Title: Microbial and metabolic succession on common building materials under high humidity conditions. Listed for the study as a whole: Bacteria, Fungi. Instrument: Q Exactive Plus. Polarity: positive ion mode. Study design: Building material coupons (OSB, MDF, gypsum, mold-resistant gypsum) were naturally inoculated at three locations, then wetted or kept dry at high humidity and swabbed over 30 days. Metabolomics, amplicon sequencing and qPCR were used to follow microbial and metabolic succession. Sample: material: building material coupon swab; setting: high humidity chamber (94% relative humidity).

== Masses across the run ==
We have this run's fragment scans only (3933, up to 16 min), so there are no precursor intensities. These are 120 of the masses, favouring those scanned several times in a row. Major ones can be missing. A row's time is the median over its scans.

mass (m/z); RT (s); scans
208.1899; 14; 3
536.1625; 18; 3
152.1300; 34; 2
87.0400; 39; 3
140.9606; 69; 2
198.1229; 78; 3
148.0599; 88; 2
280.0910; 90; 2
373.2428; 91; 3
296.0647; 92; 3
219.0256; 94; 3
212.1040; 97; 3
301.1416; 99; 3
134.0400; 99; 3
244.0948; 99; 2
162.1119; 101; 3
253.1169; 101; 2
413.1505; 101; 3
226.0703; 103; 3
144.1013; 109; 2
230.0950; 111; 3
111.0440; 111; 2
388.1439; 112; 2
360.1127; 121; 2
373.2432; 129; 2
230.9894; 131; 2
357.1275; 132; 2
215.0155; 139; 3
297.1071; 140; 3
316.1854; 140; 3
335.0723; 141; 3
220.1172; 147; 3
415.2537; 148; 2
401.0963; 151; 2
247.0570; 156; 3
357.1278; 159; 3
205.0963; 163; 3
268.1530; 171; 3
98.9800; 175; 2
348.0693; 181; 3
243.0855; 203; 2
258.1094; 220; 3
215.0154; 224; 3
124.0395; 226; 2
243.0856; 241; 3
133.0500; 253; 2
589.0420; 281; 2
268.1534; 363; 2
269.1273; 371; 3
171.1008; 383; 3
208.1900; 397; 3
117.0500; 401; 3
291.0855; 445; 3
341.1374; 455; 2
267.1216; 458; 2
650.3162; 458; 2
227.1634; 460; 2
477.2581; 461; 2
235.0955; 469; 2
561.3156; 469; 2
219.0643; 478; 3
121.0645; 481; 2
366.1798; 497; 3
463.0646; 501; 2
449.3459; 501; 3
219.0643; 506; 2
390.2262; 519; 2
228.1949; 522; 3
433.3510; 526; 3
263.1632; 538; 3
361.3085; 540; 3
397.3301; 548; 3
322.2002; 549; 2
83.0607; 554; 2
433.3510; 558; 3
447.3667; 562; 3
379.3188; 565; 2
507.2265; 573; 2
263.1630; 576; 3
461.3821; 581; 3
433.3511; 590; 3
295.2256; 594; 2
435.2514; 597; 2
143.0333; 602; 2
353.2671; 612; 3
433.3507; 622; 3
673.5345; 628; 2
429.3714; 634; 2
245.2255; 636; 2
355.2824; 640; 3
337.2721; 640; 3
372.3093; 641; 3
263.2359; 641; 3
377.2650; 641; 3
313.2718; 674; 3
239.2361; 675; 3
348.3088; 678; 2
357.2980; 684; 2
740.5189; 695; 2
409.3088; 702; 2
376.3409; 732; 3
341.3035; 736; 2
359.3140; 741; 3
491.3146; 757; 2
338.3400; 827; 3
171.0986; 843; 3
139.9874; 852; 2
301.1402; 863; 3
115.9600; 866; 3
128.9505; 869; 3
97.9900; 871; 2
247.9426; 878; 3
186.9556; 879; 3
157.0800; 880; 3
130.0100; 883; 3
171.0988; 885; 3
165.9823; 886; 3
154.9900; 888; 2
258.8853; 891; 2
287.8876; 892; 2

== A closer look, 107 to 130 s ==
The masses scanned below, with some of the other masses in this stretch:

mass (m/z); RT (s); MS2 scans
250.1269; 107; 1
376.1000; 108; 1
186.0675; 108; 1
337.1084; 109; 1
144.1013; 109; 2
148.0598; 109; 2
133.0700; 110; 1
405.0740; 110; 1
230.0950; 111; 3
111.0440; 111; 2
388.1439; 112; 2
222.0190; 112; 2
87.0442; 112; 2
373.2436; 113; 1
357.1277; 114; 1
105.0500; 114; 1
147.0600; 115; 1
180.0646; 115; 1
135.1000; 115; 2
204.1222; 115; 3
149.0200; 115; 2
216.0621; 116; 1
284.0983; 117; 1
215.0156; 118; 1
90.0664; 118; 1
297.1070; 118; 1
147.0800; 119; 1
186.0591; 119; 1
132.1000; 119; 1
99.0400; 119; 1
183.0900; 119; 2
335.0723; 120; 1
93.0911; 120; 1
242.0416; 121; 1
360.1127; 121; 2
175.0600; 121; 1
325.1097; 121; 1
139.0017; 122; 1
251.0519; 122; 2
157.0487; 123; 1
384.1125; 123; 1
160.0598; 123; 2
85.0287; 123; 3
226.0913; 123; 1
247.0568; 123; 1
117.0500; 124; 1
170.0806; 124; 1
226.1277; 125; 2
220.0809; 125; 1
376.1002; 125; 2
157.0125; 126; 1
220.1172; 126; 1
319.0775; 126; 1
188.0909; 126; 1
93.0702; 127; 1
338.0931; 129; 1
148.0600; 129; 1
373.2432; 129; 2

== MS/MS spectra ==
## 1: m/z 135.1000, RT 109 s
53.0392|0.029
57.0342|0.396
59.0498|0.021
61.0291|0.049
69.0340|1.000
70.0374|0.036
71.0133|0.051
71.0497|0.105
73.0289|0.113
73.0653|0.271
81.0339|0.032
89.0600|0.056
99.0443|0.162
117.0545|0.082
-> Small ions: 89.0600 C4H9O2+. No formula scored well. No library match.

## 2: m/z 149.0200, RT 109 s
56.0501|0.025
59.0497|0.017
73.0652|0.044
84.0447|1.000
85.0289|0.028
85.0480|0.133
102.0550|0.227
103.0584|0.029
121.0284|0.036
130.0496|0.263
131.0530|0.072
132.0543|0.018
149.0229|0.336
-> Tentative composition C6H6NaO3+. Another ion of the same compound would help confirm this. Some main peaks are unassigned, so the spectrum may be mixed.

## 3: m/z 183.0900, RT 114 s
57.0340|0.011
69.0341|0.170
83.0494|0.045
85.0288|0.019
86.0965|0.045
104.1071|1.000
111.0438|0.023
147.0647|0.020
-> Small ions: 104.1071 C5H14NO+. No formula scored well. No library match.

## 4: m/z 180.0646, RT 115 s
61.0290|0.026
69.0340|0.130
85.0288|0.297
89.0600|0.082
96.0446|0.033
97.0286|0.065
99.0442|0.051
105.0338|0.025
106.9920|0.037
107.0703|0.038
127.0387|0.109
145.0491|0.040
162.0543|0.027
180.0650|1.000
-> Ion C9H10NO3+; neutral C9H9NO3, RDBE 6; structure open.
Annotated peaks: 180.0650 C9H10NO3+ precursor | 162.0543 C9H8NO2+ | 127.0387 C6H7O3+ | 105.0338 C7H5O+ | 99.0442 C5H7O2+ | 97.0286 C5H5O2+ | 96.0446 C5H6NO+ | 85.0288 C4H5O2+ | 69.0340 C4H5O+ | 61.0290 C2H5O2+

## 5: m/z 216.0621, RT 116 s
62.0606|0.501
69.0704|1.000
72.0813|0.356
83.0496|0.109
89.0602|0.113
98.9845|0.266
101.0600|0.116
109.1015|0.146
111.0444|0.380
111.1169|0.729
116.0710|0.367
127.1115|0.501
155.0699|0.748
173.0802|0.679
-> Tentatively glycerol-3-phosphoethanolamine, NCCOP(=O)(O)OCC(O)CO (C5H14NO6P, [M+H]+). Confidence 0.69.
Annotated peaks: 116.0710 C5H10NO2+ | 101.0600 C5H9O2+ | 98.9845 H4O4P+ | 89.0602 C4H9O2+ | 83.0496 C5H7O+ | 72.0813 C4H10N+ | 69.0704 C5H9+ | 62.0606 C2H8NO+
Ranked candidates for C5H14NO6P [M+H]+: glycerol-3-phosphoethanolamine, NCCOP(=O)(O)OCC(O)CO 0.69 | other 0.31

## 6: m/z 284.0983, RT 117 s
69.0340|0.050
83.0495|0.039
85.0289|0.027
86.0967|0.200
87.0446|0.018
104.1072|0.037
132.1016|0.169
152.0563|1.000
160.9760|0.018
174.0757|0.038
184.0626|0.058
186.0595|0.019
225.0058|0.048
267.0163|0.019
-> C10H14N5O5+; most likely C10H13N5O5 as [M+H]+. No structure assigned. Confidence 0.89.
Annotated peaks: 184.0626 C9H6N5+ | 152.0563 C5H6N5O+ | 69.0340 C4H5O+
Ranked candidates for C10H13N5O5 [M+H]+: Guanosine, Nc1nc2c(ncn2C2OC(CO)C(O)C2O)c(=O)[nH]1 0.13 | Nc1c2ncn(C3OC(CO)C(O)C3O)c2nc[n+]1[O-] 0.05 | other 0.82

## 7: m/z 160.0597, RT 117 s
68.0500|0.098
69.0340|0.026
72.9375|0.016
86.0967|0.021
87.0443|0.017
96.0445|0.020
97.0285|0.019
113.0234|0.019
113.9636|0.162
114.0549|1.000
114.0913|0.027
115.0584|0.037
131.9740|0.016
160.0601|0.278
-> C6H10NO4+; most likely C6H9NO4 as [M+H]+. No structure assigned. Confidence 0.93. Class: Carboxylic acids and derivatives.
Annotated peaks: 160.0601 C6H10NO4+ precursor | 114.0549 C5H8NO2+ | 68.0500 C4H6N+
Ranked candidates for C6H9NO4 [M+H]+: O=C(O)C1CCC(C(=O)O)N1 0.35 | CC1(C(=O)O)CC(C(=O)O)N1 (in silico) 0.07 | other 0.58

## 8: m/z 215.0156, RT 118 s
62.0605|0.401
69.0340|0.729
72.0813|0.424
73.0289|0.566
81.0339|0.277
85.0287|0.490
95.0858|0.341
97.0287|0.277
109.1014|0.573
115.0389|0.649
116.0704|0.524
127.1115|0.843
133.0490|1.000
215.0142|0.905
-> Small ions: 115.0389 C5H7O3+, 85.0287 C4H5O2+, 73.0289 C3H5O2+. No formula scored well. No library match.

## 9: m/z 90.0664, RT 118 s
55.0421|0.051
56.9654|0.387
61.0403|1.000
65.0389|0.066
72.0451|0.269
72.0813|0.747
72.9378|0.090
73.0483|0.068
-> No formula scored well. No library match.

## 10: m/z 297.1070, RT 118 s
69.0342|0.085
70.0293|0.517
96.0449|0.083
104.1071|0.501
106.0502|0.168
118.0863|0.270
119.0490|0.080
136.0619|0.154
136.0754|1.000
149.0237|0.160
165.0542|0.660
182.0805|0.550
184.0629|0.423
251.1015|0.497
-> Tentatively NC(CC(=O)NC(Cc1ccc(O)cc1)C(=O)O)C(=O)O or a related isomer (C13H16N2O6, [M+H]+). Confidence 0.51.
Annotated peaks: 251.1015 C12H15N2O4+ | 184.0629 C11H8N2O+• | 182.0805 C9H12NO3+ | 165.0542 C9H9O3+ | 149.0237 C8H5O3+ | 136.0754 C8H10NO+ | 119.0490 C8H7O+ | 118.0863 C5H12NO2+ | 106.0502 C3H8NO3+ | 96.0449 C5H6NO+ | 70.0293 C3H4NO+ | 69.0342 C4H5O+
Ranked candidates for C13H16N2O6 [M+H]+: NC(CC(=O)NC(Cc1ccc(O)cc1)C(=O)O)C(=O)O 0.17 | Aspartyltyrosine, NC(CC(=O)O)C(=O)NC(Cc1ccc(O)cc1)C(=O)O 0.13 | other 0.70

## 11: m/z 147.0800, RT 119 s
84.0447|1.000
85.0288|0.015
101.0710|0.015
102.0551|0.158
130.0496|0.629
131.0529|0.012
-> Tentative composition C10H11O+. Possibly formed in the source. Some main peaks are unassigned, so the spectrum may be mixed.

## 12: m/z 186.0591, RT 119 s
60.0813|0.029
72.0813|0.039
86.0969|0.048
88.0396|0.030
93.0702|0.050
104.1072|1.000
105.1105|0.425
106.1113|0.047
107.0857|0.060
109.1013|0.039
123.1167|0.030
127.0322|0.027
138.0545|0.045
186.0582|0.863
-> Small ions: 107.0857 C8H11+, 93.0702 C7H9+. No formula scored well. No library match.

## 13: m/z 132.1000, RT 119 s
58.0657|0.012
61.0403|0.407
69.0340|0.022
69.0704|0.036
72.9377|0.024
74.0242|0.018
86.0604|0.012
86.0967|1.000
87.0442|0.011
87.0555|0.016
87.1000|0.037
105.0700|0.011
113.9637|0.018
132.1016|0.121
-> C6H14NO2+; most likely C6H13NO2 as [M+H]+. No structure assigned. Confidence 0.72. Class: Carboxylic acids and derivatives.
Annotated peaks: 132.1016 C6H14NO2+ precursor | 86.0967 C5H12N+
Ranked candidates for C6H13NO2 [M+H]+: Isoleucine, CCC(C)C(N)C(=O)O 0.18 | Leucine, CC(C)CC(N)C(=O)O 0.08 | Norleucine, CCCCC(N)C(=O)O 0.05 | other 0.69

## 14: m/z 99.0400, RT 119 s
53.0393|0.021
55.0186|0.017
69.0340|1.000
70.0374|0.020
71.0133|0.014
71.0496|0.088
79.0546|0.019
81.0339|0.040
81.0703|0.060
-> No formula scored well. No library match.

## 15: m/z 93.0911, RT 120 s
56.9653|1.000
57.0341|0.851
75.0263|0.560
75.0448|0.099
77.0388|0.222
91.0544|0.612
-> No formula scored well. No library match.

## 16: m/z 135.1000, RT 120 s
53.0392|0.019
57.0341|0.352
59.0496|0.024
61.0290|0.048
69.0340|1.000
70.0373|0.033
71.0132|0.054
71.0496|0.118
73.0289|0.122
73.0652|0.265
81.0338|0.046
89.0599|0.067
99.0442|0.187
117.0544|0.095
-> Small ions: 89.0599 C4H9O2+, 73.0652 C4H9O+. No formula scored well. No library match.

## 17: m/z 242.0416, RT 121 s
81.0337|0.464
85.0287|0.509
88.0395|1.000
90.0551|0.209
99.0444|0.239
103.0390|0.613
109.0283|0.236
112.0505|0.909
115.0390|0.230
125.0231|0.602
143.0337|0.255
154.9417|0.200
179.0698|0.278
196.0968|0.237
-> Tentative composition C6H13NO7P+. Confidence 0.51.
Annotated peaks: 143.0337 C6H7O4+ | 125.0231 C6H5O3+ | 115.0390 C5H7O3+ | 109.0283 C6H5O2+ | 103.0390 C4H7O3+ | 99.0444 C5H7O2+ | 90.0551 C3H8NO2+ | 88.0395 C3H6NO2+ | 85.0287 C4H5O2+ | 81.0337 C5H5O+

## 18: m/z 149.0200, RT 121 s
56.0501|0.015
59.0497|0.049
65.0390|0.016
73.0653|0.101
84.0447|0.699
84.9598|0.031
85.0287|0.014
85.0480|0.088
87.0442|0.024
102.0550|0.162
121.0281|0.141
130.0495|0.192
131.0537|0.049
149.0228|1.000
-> No formula scored well. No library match.

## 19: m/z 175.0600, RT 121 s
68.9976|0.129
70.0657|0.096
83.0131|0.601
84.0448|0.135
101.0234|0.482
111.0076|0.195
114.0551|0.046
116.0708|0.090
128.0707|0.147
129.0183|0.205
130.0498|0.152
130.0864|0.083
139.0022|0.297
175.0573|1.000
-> Precursor loses C2H6O to 129.0183. Small ions: 130.0498 C5H8NO3+, 129.0183 C5H5O4+, 114.0551 C5H8NO2+, 101.0234 C4H5O3+, 84.0448 C4H6NO+, 83.0131 C4H3O2+, 70.0657 C4H8N+. No formula scored well. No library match.

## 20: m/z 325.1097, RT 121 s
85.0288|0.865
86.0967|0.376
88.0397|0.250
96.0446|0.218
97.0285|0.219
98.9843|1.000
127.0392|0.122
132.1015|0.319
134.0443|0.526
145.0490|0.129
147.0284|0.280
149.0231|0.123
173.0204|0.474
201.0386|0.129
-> Small ions: 127.0392 C6H7O3+, 97.0285 C5H5O2+, 96.0446 C5H6NO+, 88.0397 C3H6NO2+, 86.0967 C5H12N+, 85.0288 C4H5O2+. No formula scored well. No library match.

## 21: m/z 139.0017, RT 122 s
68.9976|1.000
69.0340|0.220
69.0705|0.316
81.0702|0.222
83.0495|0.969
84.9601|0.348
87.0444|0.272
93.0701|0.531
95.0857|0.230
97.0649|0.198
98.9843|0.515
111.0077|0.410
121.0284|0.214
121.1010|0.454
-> Composition C6H3O4+; not identified further. This scan alone may not settle the call. Some main peaks are unassigned, so the spectrum may be mixed.

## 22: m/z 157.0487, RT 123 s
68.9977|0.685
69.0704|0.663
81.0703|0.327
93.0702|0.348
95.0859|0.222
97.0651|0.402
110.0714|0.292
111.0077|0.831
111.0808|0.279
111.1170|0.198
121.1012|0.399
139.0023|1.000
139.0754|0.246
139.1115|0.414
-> Composition C7H9O4+; not identified further. This scan alone may not settle the call.

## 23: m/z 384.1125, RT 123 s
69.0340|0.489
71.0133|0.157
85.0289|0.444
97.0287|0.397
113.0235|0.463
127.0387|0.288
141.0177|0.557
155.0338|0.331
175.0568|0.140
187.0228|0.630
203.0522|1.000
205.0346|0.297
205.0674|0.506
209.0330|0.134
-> Tentative composition C13H22NO12+. Confidence 0.51.
Annotated peaks: 205.0346 C7H9O7+ | 187.0228 C7H7O6+ | 155.0338 C7H7O4+ | 141.0177 C6H5O4+ | 127.0387 C6H7O3+ | 113.0235 C5H5O3+ | 97.0287 C5H5O2+ | 85.0289 C4H5O2+ | 71.0133 C3H3O2+ | 69.0340 C4H5O+

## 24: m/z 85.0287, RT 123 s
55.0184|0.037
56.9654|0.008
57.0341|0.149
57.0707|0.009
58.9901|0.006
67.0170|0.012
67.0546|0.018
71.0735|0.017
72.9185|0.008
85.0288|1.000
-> Precursor loses CO to 57.0341, CH2O to 55.0184. Small ions: 57.0341 C3H5O+, 55.0184 C3H3O+. No formula scored well. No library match.

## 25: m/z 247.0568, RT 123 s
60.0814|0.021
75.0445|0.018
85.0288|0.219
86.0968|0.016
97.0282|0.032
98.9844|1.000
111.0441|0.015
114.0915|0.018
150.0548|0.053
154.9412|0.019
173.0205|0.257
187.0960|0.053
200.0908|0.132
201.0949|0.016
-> Tentatively glycero-3-phospho-(1'-glycerol), O=P(O)(OCC(O)CO)OCC(O)CO (C6H15O8P, [M+H]+). Confidence 0.53.
Annotated peaks: 173.0205 C3H10O6P+ | 98.9844 H4O4P+ | 85.0288 C4H5O2+
Ranked candidates for C6H15O8P [M+H]+: glycero-3-phospho-(1'-glycerol), O=P(O)(OCC(O)CO)OCC(O)CO 0.53 | bis(1,3-dihydroxypropan-2-yl) hydrogen phosphate, O=P(O)(OC(CO)CO)OC(CO)CO 0.07 | O=P(O)(OCC(O)CO)OC(CO)CO 0.04 | other 0.36

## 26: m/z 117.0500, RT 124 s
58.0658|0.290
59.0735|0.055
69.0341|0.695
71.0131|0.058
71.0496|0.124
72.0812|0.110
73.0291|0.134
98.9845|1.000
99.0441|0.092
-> Small ions: 58.0658 C3H8N+. No formula scored well. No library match.

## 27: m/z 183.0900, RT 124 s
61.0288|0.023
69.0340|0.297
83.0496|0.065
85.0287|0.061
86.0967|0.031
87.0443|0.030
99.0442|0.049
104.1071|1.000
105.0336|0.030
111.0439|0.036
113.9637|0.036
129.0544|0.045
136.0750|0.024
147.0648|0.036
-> Small ions: 104.1071 C5H14NO+. No formula scored well. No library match.

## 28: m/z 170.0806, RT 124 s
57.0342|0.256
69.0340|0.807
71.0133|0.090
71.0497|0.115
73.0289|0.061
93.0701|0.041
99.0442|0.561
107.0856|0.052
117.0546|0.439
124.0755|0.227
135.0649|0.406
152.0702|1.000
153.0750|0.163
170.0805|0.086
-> Composition C8H12NO3+; not identified further. Confidence 0.99.
Annotated peaks: 170.0805 C8H12NO3+ precursor | 152.0702 C8H10NO2+ | 124.0755 C7H10NO+ | 117.0546 C5H9O3+ | 99.0442 C5H7O2+ | 93.0701 C7H9+ | 73.0289 C3H5O2+ | 71.0497 C4H7O+ | 71.0133 C3H3O2+ | 69.0340 C4H5O+ | 57.0342 C3H5O+

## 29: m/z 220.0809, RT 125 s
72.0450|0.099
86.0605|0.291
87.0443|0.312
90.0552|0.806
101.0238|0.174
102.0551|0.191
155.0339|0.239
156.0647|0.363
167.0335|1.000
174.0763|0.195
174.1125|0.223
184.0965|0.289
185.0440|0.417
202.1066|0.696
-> C8H14NO6+; most likely C8H13NO6 as [M+H]+. No structure assigned. Confidence 0.72.
Annotated peaks: 185.0440 C8H9O5+ | 174.0763 C7H12NO4+ | 167.0335 C8H7O4+ | 156.0647 C7H10NO3+ | 155.0339 C7H7O4+ | 102.0551 C4H8NO2+ | 101.0238 C4H5O3+ | 90.0552 C3H8NO2+ | 87.0443 C4H7O2+ | 86.0605 C4H8NO+ | 72.0450 C3H6NO+

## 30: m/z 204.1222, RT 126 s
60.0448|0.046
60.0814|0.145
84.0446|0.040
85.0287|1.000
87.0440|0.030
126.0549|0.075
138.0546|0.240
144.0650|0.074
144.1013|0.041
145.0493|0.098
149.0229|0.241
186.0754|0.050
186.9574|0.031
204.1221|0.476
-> Tentatively Acetylcarnitine, CC(=O)OC(CC(=O)O)C[N+](C)(C)C or a related isomer (C9H18NO4, [M]+). Confidence 0.57. Class: Fatty Acyls.
Annotated peaks: 204.1221 C9H18NO4+ precursor | 145.0493 C6H9O4+ | 144.1013 C7H14NO2+ | 144.0650 C6H10NO3+ | 138.0546 C7H8NO2+ | 126.0549 C6H8NO2+ | 85.0287 C4H5O2+ | 84.0446 C4H6NO+ | 60.0814 C3H10N+ | 60.0448 C2H6NO+

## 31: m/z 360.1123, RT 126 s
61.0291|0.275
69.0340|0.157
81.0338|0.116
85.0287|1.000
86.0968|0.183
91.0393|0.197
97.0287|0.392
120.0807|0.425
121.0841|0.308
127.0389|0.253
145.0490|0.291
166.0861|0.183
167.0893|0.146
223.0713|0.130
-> Tentative composition C11H22NO12+. Confidence 0.83.
Annotated peaks: 166.0861 C9H12NO2+ | 145.0490 C6H9O4+ | 127.0389 C6H7O3+ | 97.0287 C5H5O2+ | 91.0393 C3H7O3+ | 85.0287 C4H5O2+ | 81.0338 C5H5O+ | 69.0340 C4H5O+ | 61.0291 C2H5O2+

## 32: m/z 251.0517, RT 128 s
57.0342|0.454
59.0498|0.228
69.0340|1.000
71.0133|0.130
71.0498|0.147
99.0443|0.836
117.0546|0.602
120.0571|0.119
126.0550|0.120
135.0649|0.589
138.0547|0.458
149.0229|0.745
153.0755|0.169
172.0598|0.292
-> Tentative composition C5H16O9P+. Another ion of the same compound would help confirm this. Confidence 0.85.
Annotated peaks: 153.0755 C5H13O5+ | 135.0649 C5H11O4+ | 117.0546 C5H9O3+ | 99.0443 C5H7O2+ | 71.0498 C4H7O+ | 71.0133 C3H3O2+ | 69.0340 C4H5O+ | 59.0498 C3H7O+ | 57.0342 C3H5O+

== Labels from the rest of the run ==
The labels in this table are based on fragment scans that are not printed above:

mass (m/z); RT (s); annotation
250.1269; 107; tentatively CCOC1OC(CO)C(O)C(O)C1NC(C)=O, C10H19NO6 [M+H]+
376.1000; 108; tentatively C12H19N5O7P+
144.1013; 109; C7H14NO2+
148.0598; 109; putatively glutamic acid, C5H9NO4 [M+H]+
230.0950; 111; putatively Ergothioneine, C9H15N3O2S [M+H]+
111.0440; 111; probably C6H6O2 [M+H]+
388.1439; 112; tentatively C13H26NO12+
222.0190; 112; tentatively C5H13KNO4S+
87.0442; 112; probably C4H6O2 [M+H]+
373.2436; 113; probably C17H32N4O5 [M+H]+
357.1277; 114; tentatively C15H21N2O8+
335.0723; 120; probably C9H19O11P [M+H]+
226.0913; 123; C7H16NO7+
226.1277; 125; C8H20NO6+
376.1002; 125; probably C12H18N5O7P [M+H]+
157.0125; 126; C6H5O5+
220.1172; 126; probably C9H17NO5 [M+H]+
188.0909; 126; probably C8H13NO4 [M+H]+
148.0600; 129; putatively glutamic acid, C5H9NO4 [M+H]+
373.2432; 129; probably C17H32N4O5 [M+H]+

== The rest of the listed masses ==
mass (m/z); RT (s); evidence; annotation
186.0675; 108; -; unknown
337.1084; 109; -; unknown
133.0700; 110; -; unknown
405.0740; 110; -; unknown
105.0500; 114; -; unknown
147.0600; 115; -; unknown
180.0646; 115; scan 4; C9H10NO3+
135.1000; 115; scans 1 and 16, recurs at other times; unknown (perhaps background, or a peak's tail)
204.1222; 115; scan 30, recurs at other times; tentatively Acetylcarnitine or an isomer, C9H18NO4 [M]+ (perhaps background, or a peak's tail)
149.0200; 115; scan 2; tentatively C6H6NaO3+ (the spectrum may be mixed)
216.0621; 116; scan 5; tentatively glycerol-3-phosphoethanolamine, C5H14NO6P [M+H]+
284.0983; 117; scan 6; probably C10H13N5O5 [M+H]+
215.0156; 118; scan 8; unknown
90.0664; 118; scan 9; unknown
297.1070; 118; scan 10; tentatively NC(CC(=O)NC(Cc1ccc(O)cc1)C(=O)O)C(=O)O or an isomer, C13H16N2O6 [M+H]+
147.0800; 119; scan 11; tentatively C10H11O+ (the spectrum may be mixed)
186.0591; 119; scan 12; unknown
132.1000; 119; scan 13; probably C6H13NO2 [M+H]+
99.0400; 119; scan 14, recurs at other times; unknown (perhaps background, or a peak's tail)
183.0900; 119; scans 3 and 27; unknown
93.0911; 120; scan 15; unknown
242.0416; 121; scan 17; tentatively C6H13NO7P+
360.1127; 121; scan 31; tentatively C11H22NO12+
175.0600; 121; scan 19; unknown
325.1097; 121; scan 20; unknown
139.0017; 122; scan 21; probably C6H3O4+ (the spectrum may be mixed)
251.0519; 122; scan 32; tentatively C5H16O9P+
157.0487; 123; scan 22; probably C7H9O4+
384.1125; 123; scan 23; tentatively C13H22NO12+
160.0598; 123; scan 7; probably C6H9NO4 [M+H]+
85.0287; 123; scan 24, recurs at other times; unknown (perhaps background, or a peak's tail)
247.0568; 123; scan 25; tentatively glycero-3-phospho-(1'-glycerol), C6H15O8P [M+H]+
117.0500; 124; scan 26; unknown
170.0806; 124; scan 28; C8H12NO3+
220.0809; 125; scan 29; probably C8H13NO6 [M+H]+
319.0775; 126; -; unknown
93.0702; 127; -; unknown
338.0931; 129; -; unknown